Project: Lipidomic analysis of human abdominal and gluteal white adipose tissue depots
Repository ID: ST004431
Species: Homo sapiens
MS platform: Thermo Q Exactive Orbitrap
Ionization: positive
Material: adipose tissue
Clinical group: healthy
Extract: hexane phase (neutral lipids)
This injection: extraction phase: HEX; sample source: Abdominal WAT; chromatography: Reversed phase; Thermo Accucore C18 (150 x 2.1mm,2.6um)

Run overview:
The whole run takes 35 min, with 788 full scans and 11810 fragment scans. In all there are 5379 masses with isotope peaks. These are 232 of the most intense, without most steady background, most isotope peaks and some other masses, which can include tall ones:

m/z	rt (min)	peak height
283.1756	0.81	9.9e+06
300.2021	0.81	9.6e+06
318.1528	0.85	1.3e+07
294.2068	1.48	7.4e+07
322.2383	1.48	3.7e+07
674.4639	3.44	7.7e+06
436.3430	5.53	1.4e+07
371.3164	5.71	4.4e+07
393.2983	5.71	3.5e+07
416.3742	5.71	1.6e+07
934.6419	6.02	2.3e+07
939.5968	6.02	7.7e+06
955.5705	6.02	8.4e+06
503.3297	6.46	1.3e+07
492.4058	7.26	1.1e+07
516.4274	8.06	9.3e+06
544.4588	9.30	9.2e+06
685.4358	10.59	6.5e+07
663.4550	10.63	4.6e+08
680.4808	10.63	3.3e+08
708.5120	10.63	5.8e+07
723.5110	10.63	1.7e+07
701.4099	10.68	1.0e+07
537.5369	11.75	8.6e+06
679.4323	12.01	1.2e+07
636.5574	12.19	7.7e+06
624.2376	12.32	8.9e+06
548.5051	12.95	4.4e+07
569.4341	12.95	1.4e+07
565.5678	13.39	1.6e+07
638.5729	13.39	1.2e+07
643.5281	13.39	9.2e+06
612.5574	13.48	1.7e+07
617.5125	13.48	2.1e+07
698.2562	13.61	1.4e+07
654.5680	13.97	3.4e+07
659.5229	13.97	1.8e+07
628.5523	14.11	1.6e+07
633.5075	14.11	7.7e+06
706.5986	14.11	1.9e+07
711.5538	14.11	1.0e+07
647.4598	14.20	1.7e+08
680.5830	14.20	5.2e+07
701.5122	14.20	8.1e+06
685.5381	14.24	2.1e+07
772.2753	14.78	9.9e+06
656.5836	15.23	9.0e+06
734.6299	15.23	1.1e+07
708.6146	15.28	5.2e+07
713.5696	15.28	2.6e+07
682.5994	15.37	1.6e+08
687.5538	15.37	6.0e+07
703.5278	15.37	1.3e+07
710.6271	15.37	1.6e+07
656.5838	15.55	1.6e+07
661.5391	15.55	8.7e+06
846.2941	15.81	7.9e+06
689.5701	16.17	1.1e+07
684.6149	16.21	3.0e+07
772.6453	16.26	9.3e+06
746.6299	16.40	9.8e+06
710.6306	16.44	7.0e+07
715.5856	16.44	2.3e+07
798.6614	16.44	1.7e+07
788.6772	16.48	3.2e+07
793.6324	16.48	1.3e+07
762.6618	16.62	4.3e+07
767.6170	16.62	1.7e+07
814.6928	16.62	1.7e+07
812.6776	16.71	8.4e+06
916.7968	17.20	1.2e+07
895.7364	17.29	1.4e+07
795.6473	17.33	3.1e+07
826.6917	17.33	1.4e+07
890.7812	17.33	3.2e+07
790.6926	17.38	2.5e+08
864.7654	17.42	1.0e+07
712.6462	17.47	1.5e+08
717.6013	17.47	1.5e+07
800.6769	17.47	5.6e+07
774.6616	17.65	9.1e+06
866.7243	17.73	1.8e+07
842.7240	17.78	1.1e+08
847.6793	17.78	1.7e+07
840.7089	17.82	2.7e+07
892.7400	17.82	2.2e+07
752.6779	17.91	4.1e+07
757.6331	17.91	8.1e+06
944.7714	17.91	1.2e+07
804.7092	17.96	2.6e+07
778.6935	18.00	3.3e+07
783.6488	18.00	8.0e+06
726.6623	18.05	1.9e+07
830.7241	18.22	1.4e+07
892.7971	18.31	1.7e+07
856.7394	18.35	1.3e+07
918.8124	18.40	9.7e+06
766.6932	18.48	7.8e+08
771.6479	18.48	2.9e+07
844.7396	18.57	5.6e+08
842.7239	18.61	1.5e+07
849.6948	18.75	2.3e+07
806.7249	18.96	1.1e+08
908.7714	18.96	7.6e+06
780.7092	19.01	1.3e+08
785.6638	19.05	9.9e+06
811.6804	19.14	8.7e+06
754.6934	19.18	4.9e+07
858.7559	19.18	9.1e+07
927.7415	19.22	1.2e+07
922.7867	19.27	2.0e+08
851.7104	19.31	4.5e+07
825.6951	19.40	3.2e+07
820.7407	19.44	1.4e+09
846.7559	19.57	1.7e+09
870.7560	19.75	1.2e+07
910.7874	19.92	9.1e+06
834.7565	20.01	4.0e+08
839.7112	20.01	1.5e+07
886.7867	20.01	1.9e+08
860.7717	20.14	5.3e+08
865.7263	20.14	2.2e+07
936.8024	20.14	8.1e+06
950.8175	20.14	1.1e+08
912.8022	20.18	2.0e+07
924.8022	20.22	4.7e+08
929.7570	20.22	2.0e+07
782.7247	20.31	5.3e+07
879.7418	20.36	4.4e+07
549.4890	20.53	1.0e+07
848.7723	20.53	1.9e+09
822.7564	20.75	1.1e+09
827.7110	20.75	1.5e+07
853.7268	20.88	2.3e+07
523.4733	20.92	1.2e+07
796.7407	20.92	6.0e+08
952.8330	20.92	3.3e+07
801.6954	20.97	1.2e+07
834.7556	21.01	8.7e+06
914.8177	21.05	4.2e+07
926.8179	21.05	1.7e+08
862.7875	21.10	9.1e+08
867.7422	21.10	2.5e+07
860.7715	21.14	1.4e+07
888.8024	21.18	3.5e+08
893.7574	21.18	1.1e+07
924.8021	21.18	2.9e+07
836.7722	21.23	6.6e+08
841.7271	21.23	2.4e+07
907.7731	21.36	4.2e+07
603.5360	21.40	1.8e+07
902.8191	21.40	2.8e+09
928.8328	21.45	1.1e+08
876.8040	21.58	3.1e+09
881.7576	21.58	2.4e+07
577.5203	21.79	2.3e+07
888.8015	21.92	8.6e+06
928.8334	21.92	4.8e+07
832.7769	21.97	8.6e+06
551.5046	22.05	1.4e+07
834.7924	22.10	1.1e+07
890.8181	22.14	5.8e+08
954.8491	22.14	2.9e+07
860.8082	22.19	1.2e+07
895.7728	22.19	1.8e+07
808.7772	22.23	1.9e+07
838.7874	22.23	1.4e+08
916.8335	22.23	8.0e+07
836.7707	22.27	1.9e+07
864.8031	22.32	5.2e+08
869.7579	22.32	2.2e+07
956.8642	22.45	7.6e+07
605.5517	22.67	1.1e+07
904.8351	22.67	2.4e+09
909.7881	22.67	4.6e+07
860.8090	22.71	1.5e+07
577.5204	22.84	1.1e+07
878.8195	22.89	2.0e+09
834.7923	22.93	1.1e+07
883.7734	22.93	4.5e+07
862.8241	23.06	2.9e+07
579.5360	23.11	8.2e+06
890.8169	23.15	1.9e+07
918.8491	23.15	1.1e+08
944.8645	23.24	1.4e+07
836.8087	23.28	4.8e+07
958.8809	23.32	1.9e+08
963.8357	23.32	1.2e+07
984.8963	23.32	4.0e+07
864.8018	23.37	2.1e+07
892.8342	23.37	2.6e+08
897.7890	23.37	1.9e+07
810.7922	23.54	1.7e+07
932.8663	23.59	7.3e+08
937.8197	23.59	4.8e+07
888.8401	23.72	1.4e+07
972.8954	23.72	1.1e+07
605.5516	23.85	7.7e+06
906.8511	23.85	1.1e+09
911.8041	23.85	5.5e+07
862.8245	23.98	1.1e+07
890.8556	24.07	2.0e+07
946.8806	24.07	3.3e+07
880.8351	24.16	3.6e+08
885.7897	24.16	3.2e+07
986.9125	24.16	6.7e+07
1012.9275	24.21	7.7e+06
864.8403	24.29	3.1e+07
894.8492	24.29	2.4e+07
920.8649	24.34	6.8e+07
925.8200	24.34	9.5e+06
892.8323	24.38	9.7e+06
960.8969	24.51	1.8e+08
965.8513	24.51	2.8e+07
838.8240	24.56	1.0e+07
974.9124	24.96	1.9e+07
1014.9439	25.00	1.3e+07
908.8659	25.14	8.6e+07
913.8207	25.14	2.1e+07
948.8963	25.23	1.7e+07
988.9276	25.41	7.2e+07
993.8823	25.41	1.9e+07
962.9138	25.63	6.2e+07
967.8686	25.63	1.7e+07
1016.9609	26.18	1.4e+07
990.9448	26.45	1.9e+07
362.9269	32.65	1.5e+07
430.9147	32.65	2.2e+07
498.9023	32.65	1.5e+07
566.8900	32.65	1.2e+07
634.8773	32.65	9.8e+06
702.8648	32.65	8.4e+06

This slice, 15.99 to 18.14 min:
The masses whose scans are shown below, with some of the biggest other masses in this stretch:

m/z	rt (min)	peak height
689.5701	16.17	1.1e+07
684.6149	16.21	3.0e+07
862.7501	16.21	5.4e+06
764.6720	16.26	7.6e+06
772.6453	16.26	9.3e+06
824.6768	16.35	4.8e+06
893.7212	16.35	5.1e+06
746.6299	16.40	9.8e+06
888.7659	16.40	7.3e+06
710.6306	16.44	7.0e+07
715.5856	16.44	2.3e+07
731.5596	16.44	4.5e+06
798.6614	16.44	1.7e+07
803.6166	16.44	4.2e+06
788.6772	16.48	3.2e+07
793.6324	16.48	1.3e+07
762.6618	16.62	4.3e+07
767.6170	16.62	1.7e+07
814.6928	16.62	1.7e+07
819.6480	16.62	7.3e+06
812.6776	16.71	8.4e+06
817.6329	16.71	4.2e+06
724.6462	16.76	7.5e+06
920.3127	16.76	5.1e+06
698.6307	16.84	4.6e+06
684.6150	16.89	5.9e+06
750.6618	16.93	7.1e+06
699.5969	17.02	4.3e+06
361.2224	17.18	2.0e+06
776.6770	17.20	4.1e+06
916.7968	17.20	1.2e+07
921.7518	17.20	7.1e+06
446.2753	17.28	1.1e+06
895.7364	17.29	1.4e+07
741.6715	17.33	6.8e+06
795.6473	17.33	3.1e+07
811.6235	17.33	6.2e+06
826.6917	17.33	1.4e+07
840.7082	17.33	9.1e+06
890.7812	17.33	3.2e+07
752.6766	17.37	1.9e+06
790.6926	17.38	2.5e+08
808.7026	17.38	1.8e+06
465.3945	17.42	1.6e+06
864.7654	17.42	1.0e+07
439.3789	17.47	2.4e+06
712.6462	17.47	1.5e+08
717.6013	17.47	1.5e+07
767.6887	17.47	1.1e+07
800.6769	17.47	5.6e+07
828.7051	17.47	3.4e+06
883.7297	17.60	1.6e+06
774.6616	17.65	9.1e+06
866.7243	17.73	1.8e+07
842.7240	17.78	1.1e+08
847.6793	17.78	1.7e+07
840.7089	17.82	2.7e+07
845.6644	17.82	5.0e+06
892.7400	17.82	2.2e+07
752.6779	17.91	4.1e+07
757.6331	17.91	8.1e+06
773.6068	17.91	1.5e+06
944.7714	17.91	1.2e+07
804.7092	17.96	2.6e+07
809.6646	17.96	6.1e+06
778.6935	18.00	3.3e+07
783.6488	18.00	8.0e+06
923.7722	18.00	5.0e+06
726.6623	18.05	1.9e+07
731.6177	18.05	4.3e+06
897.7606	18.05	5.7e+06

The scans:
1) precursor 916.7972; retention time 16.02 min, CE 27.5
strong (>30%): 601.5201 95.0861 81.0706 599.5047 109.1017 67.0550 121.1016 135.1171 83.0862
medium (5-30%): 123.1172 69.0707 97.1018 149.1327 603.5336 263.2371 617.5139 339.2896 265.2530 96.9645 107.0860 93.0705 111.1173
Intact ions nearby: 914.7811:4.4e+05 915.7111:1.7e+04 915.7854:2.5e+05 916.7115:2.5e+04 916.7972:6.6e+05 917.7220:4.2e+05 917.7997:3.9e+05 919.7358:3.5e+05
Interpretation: Ion formula probably C57H106NO7+.
Assigned peaks: m/z 67.0550 C5H7+; m/z 69.0707 C5H9+; m/z 81.0706 C6H9+; m/z 83.0862 C6H11+; m/z 93.0705 C7H9+; m/z 95.0861 C7H11+; m/z 97.1018 C7H13+; m/z 107.0860 C8H11+; m/z 109.1017 C8H13+; m/z 111.1173 C8H15+; m/z 149.1327 C11H17+; m/z 265.2530 C18H33O+; m/z 599.5047 C39H67O4+; m/z 601.5201 C39H69O4+

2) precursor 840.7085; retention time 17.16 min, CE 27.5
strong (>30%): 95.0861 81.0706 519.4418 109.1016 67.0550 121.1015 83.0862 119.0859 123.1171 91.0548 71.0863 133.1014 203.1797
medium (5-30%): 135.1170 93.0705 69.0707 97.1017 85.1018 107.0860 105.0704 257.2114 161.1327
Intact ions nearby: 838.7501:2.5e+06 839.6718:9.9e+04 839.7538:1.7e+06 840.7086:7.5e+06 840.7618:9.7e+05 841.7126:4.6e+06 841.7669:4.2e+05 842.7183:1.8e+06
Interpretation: triacylglycerol; TG 50:6; C53H90O6; [M+NH4]+. Only the total of carbons and double bonds is known.
Assigned peaks: m/z 67.0550 C5H7+; m/z 69.0707 C5H9+; m/z 71.0863 C5H11+; m/z 81.0706 C6H9+; m/z 83.0862 C6H11+; m/z 85.1018 C6H13+; m/z 91.0548 C7H7+; m/z 93.0705 C7H9+; m/z 95.0861 C7H11+; m/z 97.1017 C7H13+; m/z 105.0704 C8H9+; m/z 107.0860 C8H11+; m/z 109.1016 C8H13+; m/z 119.0859 C9H11+; m/z 133.1014 C10H13+; m/z 161.1327 C12H17+; m/z 203.1797 C15H23+; m/z 519.4418 C33H59O4+

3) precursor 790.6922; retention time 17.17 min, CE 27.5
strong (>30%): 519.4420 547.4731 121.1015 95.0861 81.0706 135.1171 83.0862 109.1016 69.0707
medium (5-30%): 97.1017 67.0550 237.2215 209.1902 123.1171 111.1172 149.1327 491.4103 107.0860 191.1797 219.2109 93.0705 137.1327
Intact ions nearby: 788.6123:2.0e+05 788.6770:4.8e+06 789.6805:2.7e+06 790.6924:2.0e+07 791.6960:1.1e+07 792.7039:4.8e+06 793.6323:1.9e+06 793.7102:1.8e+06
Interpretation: [M+NH4]+ of TG 46:3, C49H88O6 (rule-based lipid annotation).
Assigned peaks: m/z 67.0550 C5H7+; m/z 69.0707 C5H9+; m/z 81.0706 C6H9+; m/z 83.0862 C6H11+; m/z 93.0705 C7H9+; m/z 95.0861 C7H11+; m/z 97.1017 C7H13+; m/z 107.0860 C8H11+; m/z 109.1016 C8H13+; m/z 111.1172 C8H15+; m/z 137.1327 C10H17+; m/z 149.1327 C11H17+; m/z 191.1797 C14H23+; m/z 209.1902 C14H25O+; m/z 219.2109 C16H27+; m/z 491.4103 C31H55O4+; m/z 519.4420 C33H59O4+; m/z 547.4731 C35H63O4+

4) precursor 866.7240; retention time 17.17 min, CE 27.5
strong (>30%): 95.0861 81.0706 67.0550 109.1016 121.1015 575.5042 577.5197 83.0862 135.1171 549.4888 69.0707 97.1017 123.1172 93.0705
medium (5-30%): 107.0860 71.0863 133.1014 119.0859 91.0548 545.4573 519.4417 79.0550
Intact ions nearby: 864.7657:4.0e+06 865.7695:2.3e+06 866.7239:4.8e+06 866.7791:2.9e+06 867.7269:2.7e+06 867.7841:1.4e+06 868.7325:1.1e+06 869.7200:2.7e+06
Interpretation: Likely formula C55H92O6 ([M+NH4]+, ion C55H96NO6+). Likely class: Glycerolipids.
Assigned peaks: m/z 67.0550 C5H7+; m/z 69.0707 C5H9+; m/z 71.0863 C5H11+; m/z 79.0550 C6H7+; m/z 81.0706 C6H9+; m/z 83.0862 C6H11+; m/z 91.0548 C7H7+; m/z 93.0705 C7H9+; m/z 95.0861 C7H11+; m/z 97.1017 C7H13+; m/z 107.0860 C8H11+; m/z 109.1016 C8H13+; m/z 119.0859 C9H11+; m/z 133.1014 C10H13+; m/z 519.4417 C33H59O4+; m/z 545.4573 C35H61O4+; m/z 549.4888 C35H65O4+; m/z 575.5042 C37H67O4+

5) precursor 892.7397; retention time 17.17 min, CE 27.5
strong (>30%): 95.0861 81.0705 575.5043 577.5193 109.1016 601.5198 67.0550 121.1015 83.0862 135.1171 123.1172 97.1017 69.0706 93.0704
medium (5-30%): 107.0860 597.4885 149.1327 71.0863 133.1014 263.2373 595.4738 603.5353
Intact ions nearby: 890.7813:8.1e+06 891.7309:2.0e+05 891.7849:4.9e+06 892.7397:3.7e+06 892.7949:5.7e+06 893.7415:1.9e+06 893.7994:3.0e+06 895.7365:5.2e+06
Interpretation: Ion formula probably C57H98NO6+.
Assigned peaks: m/z 67.0550 C5H7+; m/z 69.0706 C5H9+; m/z 71.0863 C5H11+; m/z 81.0705 C6H9+; m/z 83.0862 C6H11+; m/z 93.0704 C7H9+; m/z 95.0861 C7H11+; m/z 97.1017 C7H13+; m/z 107.0860 C8H11+; m/z 109.1016 C8H13+; m/z 133.1014 C10H13+; m/z 149.1327 C11H17+; m/z 575.5043 C37H67O4+; m/z 595.4738 C39H63O4+

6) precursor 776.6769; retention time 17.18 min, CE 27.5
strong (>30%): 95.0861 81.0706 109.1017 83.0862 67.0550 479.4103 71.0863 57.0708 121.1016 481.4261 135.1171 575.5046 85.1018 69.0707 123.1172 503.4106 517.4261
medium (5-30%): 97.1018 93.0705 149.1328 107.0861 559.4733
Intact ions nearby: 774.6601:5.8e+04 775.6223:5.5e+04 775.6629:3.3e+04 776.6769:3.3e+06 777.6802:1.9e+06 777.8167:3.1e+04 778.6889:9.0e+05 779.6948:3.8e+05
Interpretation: Level 3: TG 45:3 | C48H86O6 | [M+NH4]+.
Assigned peaks: m/z 57.0708 C4H9+; m/z 67.0550 C5H7+; m/z 69.0707 C5H9+; m/z 71.0863 C5H11+; m/z 81.0706 C6H9+; m/z 83.0862 C6H11+; m/z 85.1018 C6H13+; m/z 93.0705 C7H9+; m/z 95.0861 C7H11+; m/z 97.1018 C7H13+; m/z 107.0861 C8H11+; m/z 109.1017 C8H13+; m/z 149.1328 C11H17+; m/z 479.4103 C30H55O4+; m/z 481.4261 C30H57O4+; m/z 503.4106 C32H55O4+; m/z 517.4261 C33H57O4+; m/z 559.4733 C36H63O4+; m/z 575.5046 C37H67O4+

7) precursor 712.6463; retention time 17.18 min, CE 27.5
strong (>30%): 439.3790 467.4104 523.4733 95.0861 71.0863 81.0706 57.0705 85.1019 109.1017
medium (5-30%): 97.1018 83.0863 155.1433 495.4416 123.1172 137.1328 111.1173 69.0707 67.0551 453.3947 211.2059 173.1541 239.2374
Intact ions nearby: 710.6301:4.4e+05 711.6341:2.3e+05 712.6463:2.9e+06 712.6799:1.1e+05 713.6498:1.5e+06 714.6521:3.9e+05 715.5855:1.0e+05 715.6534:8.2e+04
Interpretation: [M+NH4]+ of TG 40:0, C43H82O6 (rule-based lipid annotation).
Assigned peaks: m/z 57.0705 C4H9+; m/z 67.0551 C5H7+; m/z 69.0707 C5H9+; m/z 71.0863 C5H11+; m/z 81.0706 C6H9+; m/z 83.0863 C6H11+; m/z 85.1019 C6H13+; m/z 95.0861 C7H11+; m/z 97.1018 C7H13+; m/z 109.1017 C8H13+; m/z 111.1173 C8H15+; m/z 137.1328 C10H17+; m/z 155.1433 C10H19O+; m/z 173.1541 C10H21O2+; m/z 211.2059 C14H27O+; m/z 239.2374 C16H31O+; m/z 439.3790 C27H51O4+; m/z 453.3947 C28H53O4+; m/z 467.4104 C29H55O4+; m/z 495.4416 C31H59O4+; m/z 523.4733 C33H63O4+ (loss of C10H23NO2)

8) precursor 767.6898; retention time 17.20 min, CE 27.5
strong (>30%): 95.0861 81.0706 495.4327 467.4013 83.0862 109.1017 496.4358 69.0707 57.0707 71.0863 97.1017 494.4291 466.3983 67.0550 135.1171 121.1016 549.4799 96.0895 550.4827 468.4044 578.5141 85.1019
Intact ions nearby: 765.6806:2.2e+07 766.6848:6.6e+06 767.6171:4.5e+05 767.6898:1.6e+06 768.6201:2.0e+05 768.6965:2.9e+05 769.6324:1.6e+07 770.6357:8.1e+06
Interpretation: Ion formula C46H91N2O6+; adduct and structure open. Another ion of the same compound would help confirm this.
Assigned peaks: m/z 57.0707 C4H9+; m/z 67.0550 C5H7+; m/z 69.0707 C5H9+; m/z 71.0863 C5H11+; m/z 81.0706 C6H9+; m/z 83.0862 C6H11+; m/z 85.1019 C6H13+; m/z 95.0861 C7H11+; m/z 97.1017 C7H13+; m/z 109.1017 C8H13+; m/z 549.4799 C34H63NO4+•

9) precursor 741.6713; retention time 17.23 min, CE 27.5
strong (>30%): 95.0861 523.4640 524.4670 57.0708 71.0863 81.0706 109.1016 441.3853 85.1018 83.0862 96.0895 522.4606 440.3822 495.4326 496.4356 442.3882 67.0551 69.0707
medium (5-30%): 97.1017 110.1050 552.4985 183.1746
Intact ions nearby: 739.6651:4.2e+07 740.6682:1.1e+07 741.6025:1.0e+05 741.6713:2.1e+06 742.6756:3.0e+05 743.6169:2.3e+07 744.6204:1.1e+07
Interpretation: Ion formula C44H89N2O6+; adduct and structure open. Another ion of the same compound would help confirm this.
Assigned peaks: m/z 57.0708 C4H9+; m/z 67.0551 C5H7+; m/z 69.0707 C5H9+; m/z 71.0863 C5H11+; m/z 81.0706 C6H9+; m/z 83.0862 C6H11+; m/z 85.1018 C6H13+; m/z 95.0861 C7H11+; m/z 97.1017 C7H13+; m/z 109.1016 C8H13+; m/z 183.1746 C12H23O+

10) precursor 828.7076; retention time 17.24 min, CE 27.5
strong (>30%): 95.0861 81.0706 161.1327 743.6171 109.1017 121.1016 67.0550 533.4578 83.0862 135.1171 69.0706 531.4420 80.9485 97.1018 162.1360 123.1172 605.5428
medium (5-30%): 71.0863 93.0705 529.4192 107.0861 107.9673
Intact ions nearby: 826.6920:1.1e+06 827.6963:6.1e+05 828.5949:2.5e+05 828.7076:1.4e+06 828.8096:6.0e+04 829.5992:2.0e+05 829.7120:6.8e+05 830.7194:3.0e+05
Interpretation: Ion formula C52H94NO6+; adduct and structure open. Likely class: Glycerolipids.
Assigned peaks: m/z 67.0550 C5H7+; m/z 69.0706 C5H9+; m/z 71.0863 C5H11+; m/z 81.0706 C6H9+; m/z 83.0862 C6H11+; m/z 93.0705 C7H9+; m/z 95.0861 C7H11+; m/z 97.1018 C7H13+; m/z 107.0861 C8H11+; m/z 109.1017 C8H13+; m/z 161.1327 C12H17+; m/z 531.4420 C34H59O4+; m/z 533.4578 C34H61O4+; m/z 605.5428 C38H71NO4+•

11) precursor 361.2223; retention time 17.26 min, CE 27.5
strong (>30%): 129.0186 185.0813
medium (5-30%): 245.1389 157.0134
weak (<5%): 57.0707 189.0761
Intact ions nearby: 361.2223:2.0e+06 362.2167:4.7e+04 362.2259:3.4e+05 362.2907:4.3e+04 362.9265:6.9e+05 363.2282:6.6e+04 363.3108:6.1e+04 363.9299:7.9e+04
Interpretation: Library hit: Tributyl citrate; C18H32O7; [M+H]+; CCCCOC(=O)CC(O)(CC(=O)OCCCC)C(=O)OCCCC.
Assigned peaks: m/z 57.0707 C4H9+ (*CCCC); m/z 129.0186 C5H5O4+; m/z 157.0134 C6H5O5+; m/z 185.0813 C9H13O4+ (loss of C9H20O3)

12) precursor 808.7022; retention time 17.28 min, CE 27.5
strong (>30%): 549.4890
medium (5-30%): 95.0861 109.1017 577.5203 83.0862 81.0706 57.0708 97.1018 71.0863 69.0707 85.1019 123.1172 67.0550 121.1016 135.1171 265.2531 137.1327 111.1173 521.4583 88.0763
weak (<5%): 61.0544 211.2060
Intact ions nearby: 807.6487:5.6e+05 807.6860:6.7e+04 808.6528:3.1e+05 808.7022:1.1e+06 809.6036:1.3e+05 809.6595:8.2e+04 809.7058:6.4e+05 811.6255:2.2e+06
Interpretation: Ion formula C49H94NO7+; adduct and structure open. Another ion of the same compound would help confirm this.
Assigned peaks: m/z 57.0708 C4H9+; m/z 67.0550 C5H7+; m/z 69.0707 C5H9+; m/z 71.0863 C5H11+; m/z 81.0706 C6H9+; m/z 83.0862 C6H11+; m/z 85.1019 C6H13+; m/z 88.0763 C4H10NO+; m/z 95.0861 C7H11+; m/z 97.1018 C7H13+; m/z 109.1017 C8H13+; m/z 111.1173 C8H15+; m/z 137.1327 C10H17+; m/z 211.2060 C14H27O+; m/z 265.2531 C18H33O+; m/z 521.4583 C33H61O4+; m/z 549.4890 C35H65O4+; m/z 577.5203 C37H69O4+

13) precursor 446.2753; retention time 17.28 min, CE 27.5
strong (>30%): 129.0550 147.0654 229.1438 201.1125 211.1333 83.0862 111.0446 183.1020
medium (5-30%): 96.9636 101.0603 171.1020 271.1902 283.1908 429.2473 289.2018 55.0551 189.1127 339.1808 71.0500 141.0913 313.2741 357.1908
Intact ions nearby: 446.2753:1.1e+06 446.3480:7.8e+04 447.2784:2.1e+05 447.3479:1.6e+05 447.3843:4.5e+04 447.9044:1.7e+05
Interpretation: Likely formula C22H36O8 ([M+NH4]+, ion C22H40NO8+).
Structure candidates for C22H36O8 [M+NH4]+, most likely first: O=C1CCCCC(=O)OCCCCOC(=O)CCCCC(=O)OCCCCCCO1 (in silico) (9%); CC1(C)COC(=O)CCCCC(=O)OCC(C)(C)COC(=O)CCCCC(=O)OC1 (4%); O=C1CCCCCCC(=O)OCCCCOC(=O)CCCCC(=O)OCCCCO1 (in silico) (3%); other (84%)
Assigned peaks: m/z 55.0551 C4H7+; m/z 71.0500 C4H7O+; m/z 83.0862 C6H11+; m/z 101.0603 C5H9O2+; m/z 111.0446 C6H7O2+; m/z 129.0550 C6H9O3+; m/z 141.0913 C8H13O2+; m/z 147.0654 C6H11O4+; m/z 171.1020 C9H15O3+; m/z 183.1020 C10H15O3+; m/z 189.1127 C9H17O4+; m/z 201.1125 C10H17O4+; m/z 211.1333 C12H19O3+; m/z 229.1438 C12H21O4+; m/z 289.2018 C15H29O5+ (loss of C7H11NO3)

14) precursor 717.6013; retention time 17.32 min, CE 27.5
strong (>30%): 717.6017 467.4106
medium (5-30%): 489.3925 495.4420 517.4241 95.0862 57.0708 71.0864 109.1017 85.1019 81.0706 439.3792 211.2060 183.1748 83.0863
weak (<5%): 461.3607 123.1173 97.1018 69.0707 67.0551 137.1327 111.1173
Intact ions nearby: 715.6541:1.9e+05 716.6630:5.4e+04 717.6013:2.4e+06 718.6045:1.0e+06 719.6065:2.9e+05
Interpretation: Comes out with scan 7, and the two masses fit one molecule, C43H82O6, as [M+NH4]+ there and [M+Na]+ here. That would make the ion C43H82NaO6+.
Assigned peaks: m/z 57.0708 C4H9+; m/z 67.0551 C5H7+; m/z 69.0707 C5H9+; m/z 71.0864 C5H11+; m/z 81.0706 C6H9+; m/z 83.0863 C6H11+; m/z 85.1019 C6H13+; m/z 95.0862 C7H11+; m/z 97.1018 C7H13+; m/z 109.1017 C8H13+; m/z 111.1173 C8H15+; m/z 137.1327 C10H17+; m/z 183.1748 C12H23O+; m/z 211.2060 C14H27O+; m/z 489.3925 C29H54NaO4+; m/z 517.4241 C31H58NaO4+; m/z 717.6017 precursor

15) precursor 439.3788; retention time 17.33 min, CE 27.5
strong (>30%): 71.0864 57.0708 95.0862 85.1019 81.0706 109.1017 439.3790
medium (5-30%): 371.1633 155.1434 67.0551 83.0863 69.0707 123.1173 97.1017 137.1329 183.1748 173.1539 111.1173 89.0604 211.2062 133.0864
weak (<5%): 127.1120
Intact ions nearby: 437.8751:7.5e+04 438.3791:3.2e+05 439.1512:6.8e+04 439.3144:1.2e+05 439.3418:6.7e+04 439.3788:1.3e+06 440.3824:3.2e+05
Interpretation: Comes out with scan 7, which has this ion among its fragments, so it may be a piece formed before the scan. From this scan alone: Likely formula C27H52O5 ([M+H-H2O]+, ion C27H51O4+). Likely class: Glycerolipids.
Assigned peaks: m/z 57.0708 C4H9+; m/z 67.0551 C5H7+; m/z 69.0707 C5H9+; m/z 71.0864 C5H11+; m/z 81.0706 C6H9+; m/z 83.0863 C6H11+; m/z 85.1019 C6H13+; m/z 95.0862 C7H11+; m/z 97.1017 C7H13+; m/z 109.1017 C8H13+; m/z 111.1173 C8H15+; m/z 127.1120 C8H15O+; m/z 137.1329 C10H17+; m/z 155.1434 C10H19O+; m/z 173.1539 C10H21O2+; m/z 183.1748 C12H23O+; m/z 211.2062 C14H27O+; m/z 439.3790 precursor

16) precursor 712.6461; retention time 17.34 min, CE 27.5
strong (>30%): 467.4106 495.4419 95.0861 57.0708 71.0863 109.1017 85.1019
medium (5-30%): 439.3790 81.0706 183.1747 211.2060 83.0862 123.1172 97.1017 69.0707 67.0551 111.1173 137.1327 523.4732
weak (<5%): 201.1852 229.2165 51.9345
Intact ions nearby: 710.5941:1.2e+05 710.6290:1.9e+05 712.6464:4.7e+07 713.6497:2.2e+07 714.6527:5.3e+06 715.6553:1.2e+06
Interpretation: Level 3: TG 40:0 | C43H82O6 | [M+NH4]+.
Assigned peaks: m/z 57.0708 C4H9+; m/z 67.0551 C5H7+; m/z 69.0707 C5H9+; m/z 71.0863 C5H11+; m/z 81.0706 C6H9+; m/z 83.0862 C6H11+; m/z 85.1019 C6H13+; m/z 95.0861 C7H11+; m/z 97.1017 C7H13+; m/z 109.1017 C8H13+; m/z 111.1173 C8H15+; m/z 137.1327 C10H17+; m/z 183.1747 C12H23O+; m/z 201.1852 C12H25O2+; m/z 211.2060 C14H27O+; m/z 229.2165 C14H29O2+; m/z 439.3790 C27H51O4+; m/z 467.4106 C29H55O4+; m/z 495.4419 C31H59O4+; m/z 523.4732 C33H63O4+ (loss of C10H23NO2)

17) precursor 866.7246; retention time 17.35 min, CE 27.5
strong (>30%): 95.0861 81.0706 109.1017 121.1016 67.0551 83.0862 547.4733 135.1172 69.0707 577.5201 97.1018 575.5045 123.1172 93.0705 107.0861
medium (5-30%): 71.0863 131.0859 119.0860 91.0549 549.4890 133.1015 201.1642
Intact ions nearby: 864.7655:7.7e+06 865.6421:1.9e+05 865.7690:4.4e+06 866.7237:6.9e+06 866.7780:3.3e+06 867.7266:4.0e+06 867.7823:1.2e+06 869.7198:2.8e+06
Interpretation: Likely formula C55H92O6 ([M+NH4]+, ion C55H96NO6+). Likely class: Glycerolipids.
Assigned peaks: m/z 67.0551 C5H7+; m/z 69.0707 C5H9+; m/z 71.0863 C5H11+; m/z 81.0706 C6H9+; m/z 83.0862 C6H11+; m/z 91.0549 C7H7+; m/z 93.0705 C7H9+; m/z 95.0861 C7H11+; m/z 97.1018 C7H13+; m/z 107.0861 C8H11+; m/z 109.1017 C8H13+; m/z 119.0860 C9H11+; m/z 131.0859 C10H11+; m/z 133.1015 C10H13+; m/z 201.1642 C15H21+; m/z 547.4733 C35H63O4+; m/z 549.4890 C35H65O4+; m/z 575.5045 C37H67O4+; m/z 577.5201 C37H69O4+

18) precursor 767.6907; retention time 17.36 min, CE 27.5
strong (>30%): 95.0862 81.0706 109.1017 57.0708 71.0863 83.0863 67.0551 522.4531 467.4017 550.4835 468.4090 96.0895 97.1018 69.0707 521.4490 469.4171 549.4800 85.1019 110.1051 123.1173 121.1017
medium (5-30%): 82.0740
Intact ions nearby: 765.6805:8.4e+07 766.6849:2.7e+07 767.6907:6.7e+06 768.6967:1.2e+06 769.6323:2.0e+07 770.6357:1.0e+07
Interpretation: Ion formula C46H91N2O6+; adduct and structure open. Another ion of the same compound would help confirm this.
Assigned peaks: m/z 57.0708 C4H9+; m/z 67.0551 C5H7+; m/z 69.0707 C5H9+; m/z 71.0863 C5H11+; m/z 81.0706 C6H9+; m/z 83.0863 C6H11+; m/z 85.1019 C6H13+; m/z 95.0862 C7H11+; m/z 97.1018 C7H13+; m/z 109.1017 C8H13+; m/z 522.4531 C32H60NO4+; m/z 549.4800 C34H63NO4+•

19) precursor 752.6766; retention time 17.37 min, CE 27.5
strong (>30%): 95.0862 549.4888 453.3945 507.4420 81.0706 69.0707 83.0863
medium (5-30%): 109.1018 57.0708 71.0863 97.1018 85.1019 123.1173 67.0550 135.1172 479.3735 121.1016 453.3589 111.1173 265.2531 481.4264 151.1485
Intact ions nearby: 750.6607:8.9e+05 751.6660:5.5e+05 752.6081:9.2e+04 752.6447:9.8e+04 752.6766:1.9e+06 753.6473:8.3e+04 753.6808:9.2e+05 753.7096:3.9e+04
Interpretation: Level 3: TG 43:1 | C46H86O6 | [M+NH4]+. Only the total of carbons and double bonds is known.
Assigned peaks: m/z 57.0708 C4H9+; m/z 67.0550 C5H7+; m/z 69.0707 C5H9+; m/z 71.0863 C5H11+; m/z 81.0706 C6H9+; m/z 83.0863 C6H11+; m/z 85.1019 C6H13+; m/z 95.0862 C7H11+; m/z 97.1018 C7H13+; m/z 109.1018 C8H13+; m/z 111.1173 C8H15+; m/z 151.1485 C11H19+; m/z 265.2531 C18H33O+; m/z 453.3589 C27H49O5+; m/z 453.3945 C28H53O4+; m/z 481.4264 C30H57O4+; m/z 507.4420 C32H59O4+; m/z 549.4888 C35H65O4+

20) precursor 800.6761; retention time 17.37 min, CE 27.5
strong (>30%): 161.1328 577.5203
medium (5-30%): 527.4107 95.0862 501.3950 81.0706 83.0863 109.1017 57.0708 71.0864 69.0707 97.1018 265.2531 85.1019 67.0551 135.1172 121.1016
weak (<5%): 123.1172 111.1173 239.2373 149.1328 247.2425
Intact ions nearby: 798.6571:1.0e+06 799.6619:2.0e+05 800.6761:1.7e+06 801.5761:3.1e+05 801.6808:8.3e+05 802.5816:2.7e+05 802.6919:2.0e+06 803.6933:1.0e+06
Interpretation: Ion formula probably C50H90NO6+.
Assigned peaks: m/z 57.0708 C4H9+; m/z 67.0551 C5H7+; m/z 69.0707 C5H9+; m/z 71.0864 C5H11+; m/z 81.0706 C6H9+; m/z 83.0863 C6H11+; m/z 85.1019 C6H13+; m/z 95.0862 C7H11+; m/z 97.1018 C7H13+; m/z 109.1017 C8H13+; m/z 111.1173 C8H15+; m/z 161.1328 C12H17+; m/z 265.2531 C18H33O+; m/z 501.3950 C32H53O4+; m/z 527.4107 C34H55O4+; m/z 577.5203 C37H69O4+

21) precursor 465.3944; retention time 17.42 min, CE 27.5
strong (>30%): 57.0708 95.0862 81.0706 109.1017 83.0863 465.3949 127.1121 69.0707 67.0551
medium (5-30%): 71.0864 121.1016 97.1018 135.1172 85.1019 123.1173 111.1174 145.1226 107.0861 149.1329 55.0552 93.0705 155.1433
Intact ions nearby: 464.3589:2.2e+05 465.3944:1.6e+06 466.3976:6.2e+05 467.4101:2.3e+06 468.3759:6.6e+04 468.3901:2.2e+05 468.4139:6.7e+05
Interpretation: Ion formula C29H53O4+; adduct and structure open. May be an in-source fragment.
Assigned peaks: m/z 55.0552 C4H7+; m/z 57.0708 C4H9+; m/z 67.0551 C5H7+; m/z 69.0707 C5H9+; m/z 71.0864 C5H11+; m/z 81.0706 C6H9+; m/z 83.0863 C6H11+; m/z 85.1019 C6H13+; m/z 93.0705 C7H9+; m/z 95.0862 C7H11+; m/z 97.1018 C7H13+; m/z 107.0861 C8H11+; m/z 109.1017 C8H13+; m/z 111.1174 C8H15+; m/z 127.1121 C8H15O+; m/z 145.1226 C8H17O2+; m/z 149.1329 C11H17+; m/z 155.1433 C10H19O+; m/z 465.3949 precursor

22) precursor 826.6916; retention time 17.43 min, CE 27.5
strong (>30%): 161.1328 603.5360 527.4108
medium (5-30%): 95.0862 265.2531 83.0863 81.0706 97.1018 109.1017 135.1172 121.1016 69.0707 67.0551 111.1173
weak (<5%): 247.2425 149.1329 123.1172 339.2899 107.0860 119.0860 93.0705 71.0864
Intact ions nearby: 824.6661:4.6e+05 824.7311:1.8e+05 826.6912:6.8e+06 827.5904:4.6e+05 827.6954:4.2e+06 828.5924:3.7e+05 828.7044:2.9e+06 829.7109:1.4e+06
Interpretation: Ion formula C50H93NNaO6+; adduct and structure open. Another ion of the same compound would help confirm this.
Assigned peaks: m/z 67.0551 C5H7+; m/z 69.0707 C5H9+; m/z 81.0706 C6H9+; m/z 83.0863 C6H11+; m/z 95.0862 C7H11+; m/z 97.1018 C7H13+; m/z 109.1017 C8H13+; m/z 111.1173 C8H15+; m/z 149.1329 C11H17+; m/z 161.1328 C12H17+; m/z 247.2425 C18H31+; m/z 265.2531 C18H33O+; m/z 527.4108 C32H56NaO4+

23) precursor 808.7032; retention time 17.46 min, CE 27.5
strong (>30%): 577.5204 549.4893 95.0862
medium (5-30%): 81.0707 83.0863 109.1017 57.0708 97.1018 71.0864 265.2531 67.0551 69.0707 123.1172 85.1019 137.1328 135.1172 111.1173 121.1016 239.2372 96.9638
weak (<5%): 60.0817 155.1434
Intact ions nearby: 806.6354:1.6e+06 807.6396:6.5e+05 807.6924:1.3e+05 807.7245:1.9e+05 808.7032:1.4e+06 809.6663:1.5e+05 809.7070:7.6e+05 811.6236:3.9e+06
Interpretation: Ion formula C49H94NO7+; adduct and structure open. Another ion of the same compound would help confirm this.
Assigned peaks: m/z 57.0708 C4H9+; m/z 60.0817 C3H10N+; m/z 67.0551 C5H7+; m/z 69.0707 C5H9+; m/z 71.0864 C5H11+; m/z 81.0707 C6H9+; m/z 83.0863 C6H11+; m/z 85.1019 C6H13+; m/z 95.0862 C7H11+; m/z 97.1018 C7H13+; m/z 109.1017 C8H13+; m/z 111.1173 C8H15+; m/z 137.1328 C10H17+; m/z 265.2531 C18H33O+; m/z 549.4893 C35H65O4+; m/z 577.5204 C37H69O4+

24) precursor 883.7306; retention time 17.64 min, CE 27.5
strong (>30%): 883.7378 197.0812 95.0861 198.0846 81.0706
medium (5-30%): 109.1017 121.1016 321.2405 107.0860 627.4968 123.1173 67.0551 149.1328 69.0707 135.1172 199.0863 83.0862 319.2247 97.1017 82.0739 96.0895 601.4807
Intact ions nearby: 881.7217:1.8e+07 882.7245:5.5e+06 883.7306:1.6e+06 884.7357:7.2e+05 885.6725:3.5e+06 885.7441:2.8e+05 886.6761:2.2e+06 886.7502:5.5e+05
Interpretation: By mass alone: 149.1328 C11H17+, 109.1017 C8H13+, 107.0860 C8H11+, 97.1017 C7H13+, 95.0861 C7H11+, 83.0862 C6H11+, 81.0706 C6H9+, 69.0707 C5H9+, 67.0551 C5H7+.

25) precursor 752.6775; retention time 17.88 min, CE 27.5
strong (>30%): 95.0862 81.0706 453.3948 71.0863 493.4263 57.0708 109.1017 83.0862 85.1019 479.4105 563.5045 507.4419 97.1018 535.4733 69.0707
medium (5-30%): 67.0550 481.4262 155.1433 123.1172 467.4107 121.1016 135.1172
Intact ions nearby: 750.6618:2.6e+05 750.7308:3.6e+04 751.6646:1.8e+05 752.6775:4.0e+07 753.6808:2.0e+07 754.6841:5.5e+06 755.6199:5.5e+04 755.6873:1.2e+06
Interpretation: Level 3: TG 43:1 | C46H86O6 | [M+NH4]+.
Assigned peaks: m/z 57.0708 C4H9+; m/z 67.0550 C5H7+; m/z 69.0707 C5H9+; m/z 71.0863 C5H11+; m/z 81.0706 C6H9+; m/z 83.0862 C6H11+; m/z 85.1019 C6H13+; m/z 95.0862 C7H11+; m/z 97.1018 C7H13+; m/z 109.1017 C8H13+; m/z 155.1433 C10H19O+; m/z 453.3948 C28H53O4+; m/z 467.4107 C29H55O4+; m/z 479.4105 C30H55O4+; m/z 481.4262 C30H57O4+; m/z 493.4263 C31H57O4+; m/z 507.4419 C32H59O4+; m/z 535.4733 C34H63O4+; m/z 563.5045 C36H67O4+ (loss of C10H23NO2)

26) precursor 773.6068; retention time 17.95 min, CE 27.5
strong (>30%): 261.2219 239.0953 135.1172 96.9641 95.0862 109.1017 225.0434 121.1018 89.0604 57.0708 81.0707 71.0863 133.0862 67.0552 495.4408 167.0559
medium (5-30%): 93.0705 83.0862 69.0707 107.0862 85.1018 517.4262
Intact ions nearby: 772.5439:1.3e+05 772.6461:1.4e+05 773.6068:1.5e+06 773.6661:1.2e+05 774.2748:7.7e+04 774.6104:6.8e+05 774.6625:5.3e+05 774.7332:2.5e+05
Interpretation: Comes out with scan 25, and together they fit one molecule, C46H86O6, as [M+NH4]+ there and [M+K]+ here. The ion is then C46H86KO6+.
Assigned peaks: m/z 57.0708 C4H9+; m/z 67.0552 C5H7+; m/z 69.0707 C5H9+; m/z 71.0863 C5H11+; m/z 81.0707 C6H9+; m/z 83.0862 C6H11+; m/z 85.1018 C6H13+; m/z 93.0705 C7H9+; m/z 95.0862 C7H11+; m/z 107.0862 C8H11+; m/z 109.1017 C8H13+; m/z 167.0559 C5H11O6+; m/z 261.2219 C18H29O+; m/z 517.4262 C33H57O4+

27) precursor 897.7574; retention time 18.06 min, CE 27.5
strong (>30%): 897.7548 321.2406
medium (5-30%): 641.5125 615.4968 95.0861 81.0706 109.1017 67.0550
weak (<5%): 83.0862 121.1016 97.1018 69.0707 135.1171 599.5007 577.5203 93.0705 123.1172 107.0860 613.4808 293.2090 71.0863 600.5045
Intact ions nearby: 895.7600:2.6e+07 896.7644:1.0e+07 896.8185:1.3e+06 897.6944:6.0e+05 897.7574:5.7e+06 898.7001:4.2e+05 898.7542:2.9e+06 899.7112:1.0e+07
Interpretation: Ion formula probably C55H102NaO7+.
Assigned peaks: m/z 67.0550 C5H7+; m/z 69.0707 C5H9+; m/z 71.0863 C5H11+; m/z 81.0706 C6H9+; m/z 83.0862 C6H11+; m/z 93.0705 C7H9+; m/z 95.0861 C7H11+; m/z 97.1018 C7H13+; m/z 107.0860 C8H11+; m/z 109.1017 C8H13+; m/z 321.2406 C18H34NaO3+; m/z 615.4968 C37H68NaO5+; m/z 641.5125 C39H70NaO5+; m/z 897.7548 precursor

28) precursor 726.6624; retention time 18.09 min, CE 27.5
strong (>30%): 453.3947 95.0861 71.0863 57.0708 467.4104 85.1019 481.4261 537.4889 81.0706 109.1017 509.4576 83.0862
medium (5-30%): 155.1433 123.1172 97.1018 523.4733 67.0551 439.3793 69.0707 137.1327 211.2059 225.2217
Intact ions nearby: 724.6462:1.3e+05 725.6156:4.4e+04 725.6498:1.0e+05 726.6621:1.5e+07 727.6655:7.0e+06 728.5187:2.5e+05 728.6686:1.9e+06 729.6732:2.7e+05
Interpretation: triacylglycerol; TG 41:0; C44H84O6; [M+NH4]+. Sum composition; the individual chains are not resolved.
Assigned peaks: m/z 57.0708 C4H9+; m/z 67.0551 C5H7+; m/z 69.0707 C5H9+; m/z 71.0863 C5H11+; m/z 81.0706 C6H9+; m/z 83.0862 C6H11+; m/z 85.1019 C6H13+; m/z 95.0861 C7H11+; m/z 97.1018 C7H13+; m/z 109.1017 C8H13+; m/z 137.1327 C10H17+; m/z 155.1433 C10H19O+; m/z 211.2059 C14H27O+; m/z 225.2217 C15H29O+; m/z 439.3793 C27H51O4+; m/z 453.3947 C28H53O4+; m/z 467.4104 C29H55O4+; m/z 481.4261 C30H57O4+; m/z 509.4576 C32H61O4+; m/z 523.4733 C33H63O4+; m/z 537.4889 C34H65O4+ (loss of C10H23NO2)

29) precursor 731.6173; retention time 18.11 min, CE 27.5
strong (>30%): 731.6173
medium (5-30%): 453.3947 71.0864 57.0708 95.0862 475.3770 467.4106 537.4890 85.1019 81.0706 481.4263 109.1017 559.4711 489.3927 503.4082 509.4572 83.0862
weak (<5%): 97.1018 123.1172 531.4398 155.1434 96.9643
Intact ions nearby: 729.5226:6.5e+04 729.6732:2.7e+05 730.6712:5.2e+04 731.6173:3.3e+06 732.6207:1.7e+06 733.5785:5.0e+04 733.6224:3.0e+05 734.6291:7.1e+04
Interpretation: Appears at about the same time as scan 28, and the two masses fit one molecule, C44H84O6, as [M+NH4]+ there and [M+Na]+ here. That would make the ion C44H84NaO6+.
Assigned peaks: m/z 57.0708 C4H9+; m/z 71.0864 C5H11+; m/z 81.0706 C6H9+; m/z 83.0862 C6H11+; m/z 85.1019 C6H13+; m/z 95.0862 C7H11+; m/z 97.1018 C7H13+; m/z 109.1017 C8H13+; m/z 155.1434 C10H19O+; m/z 475.3770 C28H52NaO4+; m/z 489.3927 C29H54NaO4+; m/z 503.4082 C30H56NaO4+; m/z 531.4398 C32H60NaO4+; m/z 559.4711 C34H64NaO4+ (loss of C10H20O2); m/z 731.6173 precursor

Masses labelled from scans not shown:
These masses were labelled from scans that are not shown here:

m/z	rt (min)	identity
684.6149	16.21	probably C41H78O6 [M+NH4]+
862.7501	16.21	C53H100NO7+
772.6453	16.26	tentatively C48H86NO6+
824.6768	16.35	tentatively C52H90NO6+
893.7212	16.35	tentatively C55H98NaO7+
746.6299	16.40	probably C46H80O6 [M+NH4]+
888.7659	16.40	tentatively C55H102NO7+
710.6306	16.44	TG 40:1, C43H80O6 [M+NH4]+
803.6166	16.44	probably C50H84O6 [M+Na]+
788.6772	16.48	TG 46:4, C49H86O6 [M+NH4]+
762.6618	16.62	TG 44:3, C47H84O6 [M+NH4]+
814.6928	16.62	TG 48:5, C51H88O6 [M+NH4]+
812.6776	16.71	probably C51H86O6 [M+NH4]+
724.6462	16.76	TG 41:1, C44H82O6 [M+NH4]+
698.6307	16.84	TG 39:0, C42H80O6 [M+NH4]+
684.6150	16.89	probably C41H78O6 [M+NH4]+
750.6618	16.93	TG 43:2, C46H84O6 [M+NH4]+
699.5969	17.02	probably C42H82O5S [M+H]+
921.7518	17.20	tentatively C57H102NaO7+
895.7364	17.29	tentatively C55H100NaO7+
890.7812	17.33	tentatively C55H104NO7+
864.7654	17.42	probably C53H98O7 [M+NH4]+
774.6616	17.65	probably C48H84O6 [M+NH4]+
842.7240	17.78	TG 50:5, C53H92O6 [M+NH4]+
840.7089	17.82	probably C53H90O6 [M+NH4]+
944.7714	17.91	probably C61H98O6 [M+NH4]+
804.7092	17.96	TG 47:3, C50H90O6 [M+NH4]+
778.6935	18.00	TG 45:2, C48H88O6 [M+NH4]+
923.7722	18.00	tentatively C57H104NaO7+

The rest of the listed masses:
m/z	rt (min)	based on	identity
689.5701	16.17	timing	probably [M+Na]+ of the molecule that gives 684.6149 (C41H78O6)
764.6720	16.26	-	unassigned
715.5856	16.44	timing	probably [M+Na]+ of the molecule that gives 710.6306 (TG 40:1)
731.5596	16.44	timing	probably [M+K]+ of the molecule that gives 710.6306 (TG 40:1)
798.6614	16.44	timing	probably [M+NH4]+ of the molecule that gives 803.6166 (C50H84O6)
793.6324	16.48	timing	probably [M+Na]+ of the molecule that gives 788.6772 (TG 46:4)
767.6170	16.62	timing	probably [M+Na]+ of the molecule that gives 762.6618 (TG 44:3)
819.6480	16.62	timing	probably [M+Na]+ of the molecule that gives 814.6928 (TG 48:5)
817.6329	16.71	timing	probably [M+Na]+ of the molecule that gives 812.6776 (C51H86O6)
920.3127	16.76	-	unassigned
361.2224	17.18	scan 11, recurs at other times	putatively Tributyl citrate, C18H32O7 [M+H]+, usually a lab contaminant (perhaps background, or a peak's tail)
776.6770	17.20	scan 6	TG 45:3, C48H86O6 [M+NH4]+
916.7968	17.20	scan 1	tentatively C57H106NO7+
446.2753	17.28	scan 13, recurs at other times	probably C22H36O8 [M+NH4]+ (perhaps background, or a peak's tail)
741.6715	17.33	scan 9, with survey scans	probably an isotope peak of 738.6619, and not the ion that its scan alone suggests
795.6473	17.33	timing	probably [M+Na]+ of the molecule that gives 790.6926 (TG 46:3)
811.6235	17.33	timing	probably [M+K]+ of the molecule that gives 790.6926 (TG 46:3)
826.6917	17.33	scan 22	probably C50H93NNaO6+
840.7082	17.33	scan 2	TG 50:6, C53H90O6 [M+NH4]+
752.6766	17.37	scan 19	TG 43:1, C46H86O6 [M+NH4]+
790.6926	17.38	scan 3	TG 46:3, C49H88O6 [M+NH4]+
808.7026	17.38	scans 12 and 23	probably C49H94NO7+
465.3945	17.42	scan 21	C29H53O4+
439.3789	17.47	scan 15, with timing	C27H51O4+, probably an in-source fragment of the molecule that gives 712.6462 (TG 40:0)
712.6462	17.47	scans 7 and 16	TG 40:0, C43H82O6 [M+NH4]+
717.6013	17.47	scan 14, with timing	probably [M+Na]+ of the molecule that gives 712.6462 (TG 40:0)
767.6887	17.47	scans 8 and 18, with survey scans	probably an isotope peak of 764.6774, and not the ion that its scan alone suggests
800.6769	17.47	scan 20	tentatively C50H90NO6+
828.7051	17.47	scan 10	C52H94NO6+
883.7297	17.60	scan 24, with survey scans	probably an isotope peak of 880.7178
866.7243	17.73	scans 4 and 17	probably C55H92O6 [M+NH4]+
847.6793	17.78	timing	probably [M+Na]+ of the molecule that gives 842.7240 (TG 50:5)
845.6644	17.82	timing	probably [M+Na]+ of the molecule that gives 840.7089 (C53H90O6)
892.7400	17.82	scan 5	tentatively C57H98NO6+
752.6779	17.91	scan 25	TG 43:1, C46H86O6 [M+NH4]+
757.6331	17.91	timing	probably [M+Na]+ of the molecule that gives 752.6779 (TG 43:1)
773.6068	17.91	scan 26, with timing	probably [M+K]+ of the molecule that gives 752.6779 (TG 43:1)
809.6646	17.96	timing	probably [M+Na]+ of the molecule that gives 804.7092 (TG 47:3)
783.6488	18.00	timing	probably [M+Na]+ of the molecule that gives 778.6935 (TG 45:2)
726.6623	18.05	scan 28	TG 41:0, C44H84O6 [M+NH4]+
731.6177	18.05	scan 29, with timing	probably [M+Na]+ of the molecule that gives 726.6623 (TG 41:0)
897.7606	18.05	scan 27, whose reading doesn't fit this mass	unassigned

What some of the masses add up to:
- At 16.21 min, 2 masses probably come from one molecule, C41H78O6: 684.6149 [M+NH4]+ and 689.5701 [M+Na]+.
- At 16.44 min, 3 masses probably come from one molecule, TG 40:1 (C43H80O6): 710.6306 [M+NH4]+, 715.5856 [M+Na]+ and 731.5596 [M+K]+.
- At 16.44 min, 2 masses probably come from one molecule, C50H84O6: 803.6166 [M+Na]+ and 798.6614 [M+NH4]+.
- At 16.48 min, 2 masses probably come from one molecule, TG 46:4 (C49H86O6): 788.6772 [M+NH4]+ and 793.6324 [M+Na]+.
- At 16.62 min, 2 masses probably come from one molecule, TG 44:3 (C47H84O6): 762.6618 [M+NH4]+ and 767.6170 [M+Na]+.
- At 16.62 min, 2 masses probably come from one molecule, TG 48:5 (C51H88O6): 814.6928 [M+NH4]+ and 819.6480 [M+Na]+.
- At 16.71 min, 2 masses probably come from one molecule, C51H86O6: 812.6776 [M+NH4]+ and 817.6329 [M+Na]+.
- At 17.38 min, 3 masses probably come from one molecule, TG 46:3 (C49H88O6): 790.6926 [M+NH4]+, 795.6473 [M+Na]+ and 811.6235 [M+K]+.
- At 17.47 min, 3 masses probably come from one molecule, TG 40:0 (C43H82O6): 712.6462 [M+NH4]+, 717.6013 [M+Na]+ and 439.3789 fragment.
- At 17.78 min, 2 masses probably come from one molecule, TG 50:5 (C53H92O6): 842.7240 [M+NH4]+ and 847.6793 [M+Na]+.
- At 17.82 min, 2 masses probably come from one molecule, C53H90O6: 840.7089 [M+NH4]+ and 845.6644 [M+Na]+.
- At 17.91 min, 3 masses probably come from one molecule, TG 43:1 (C46H86O6): 752.6779 [M+NH4]+, 757.6331 [M+Na]+ and 773.6068 [M+K]+.
- At 17.96 min, 2 masses probably come from one molecule, TG 47:3 (C50H90O6): 804.7092 [M+NH4]+ and 809.6646 [M+Na]+.
- At 18.00 min, 2 masses probably come from one molecule, TG 45:2 (C48H88O6): 778.6935 [M+NH4]+ and 783.6488 [M+Na]+.
- At 18.05 min, 2 masses probably come from one molecule, TG 41:0 (C44H84O6): 726.6623 [M+NH4]+ and 731.6177 [M+Na]+.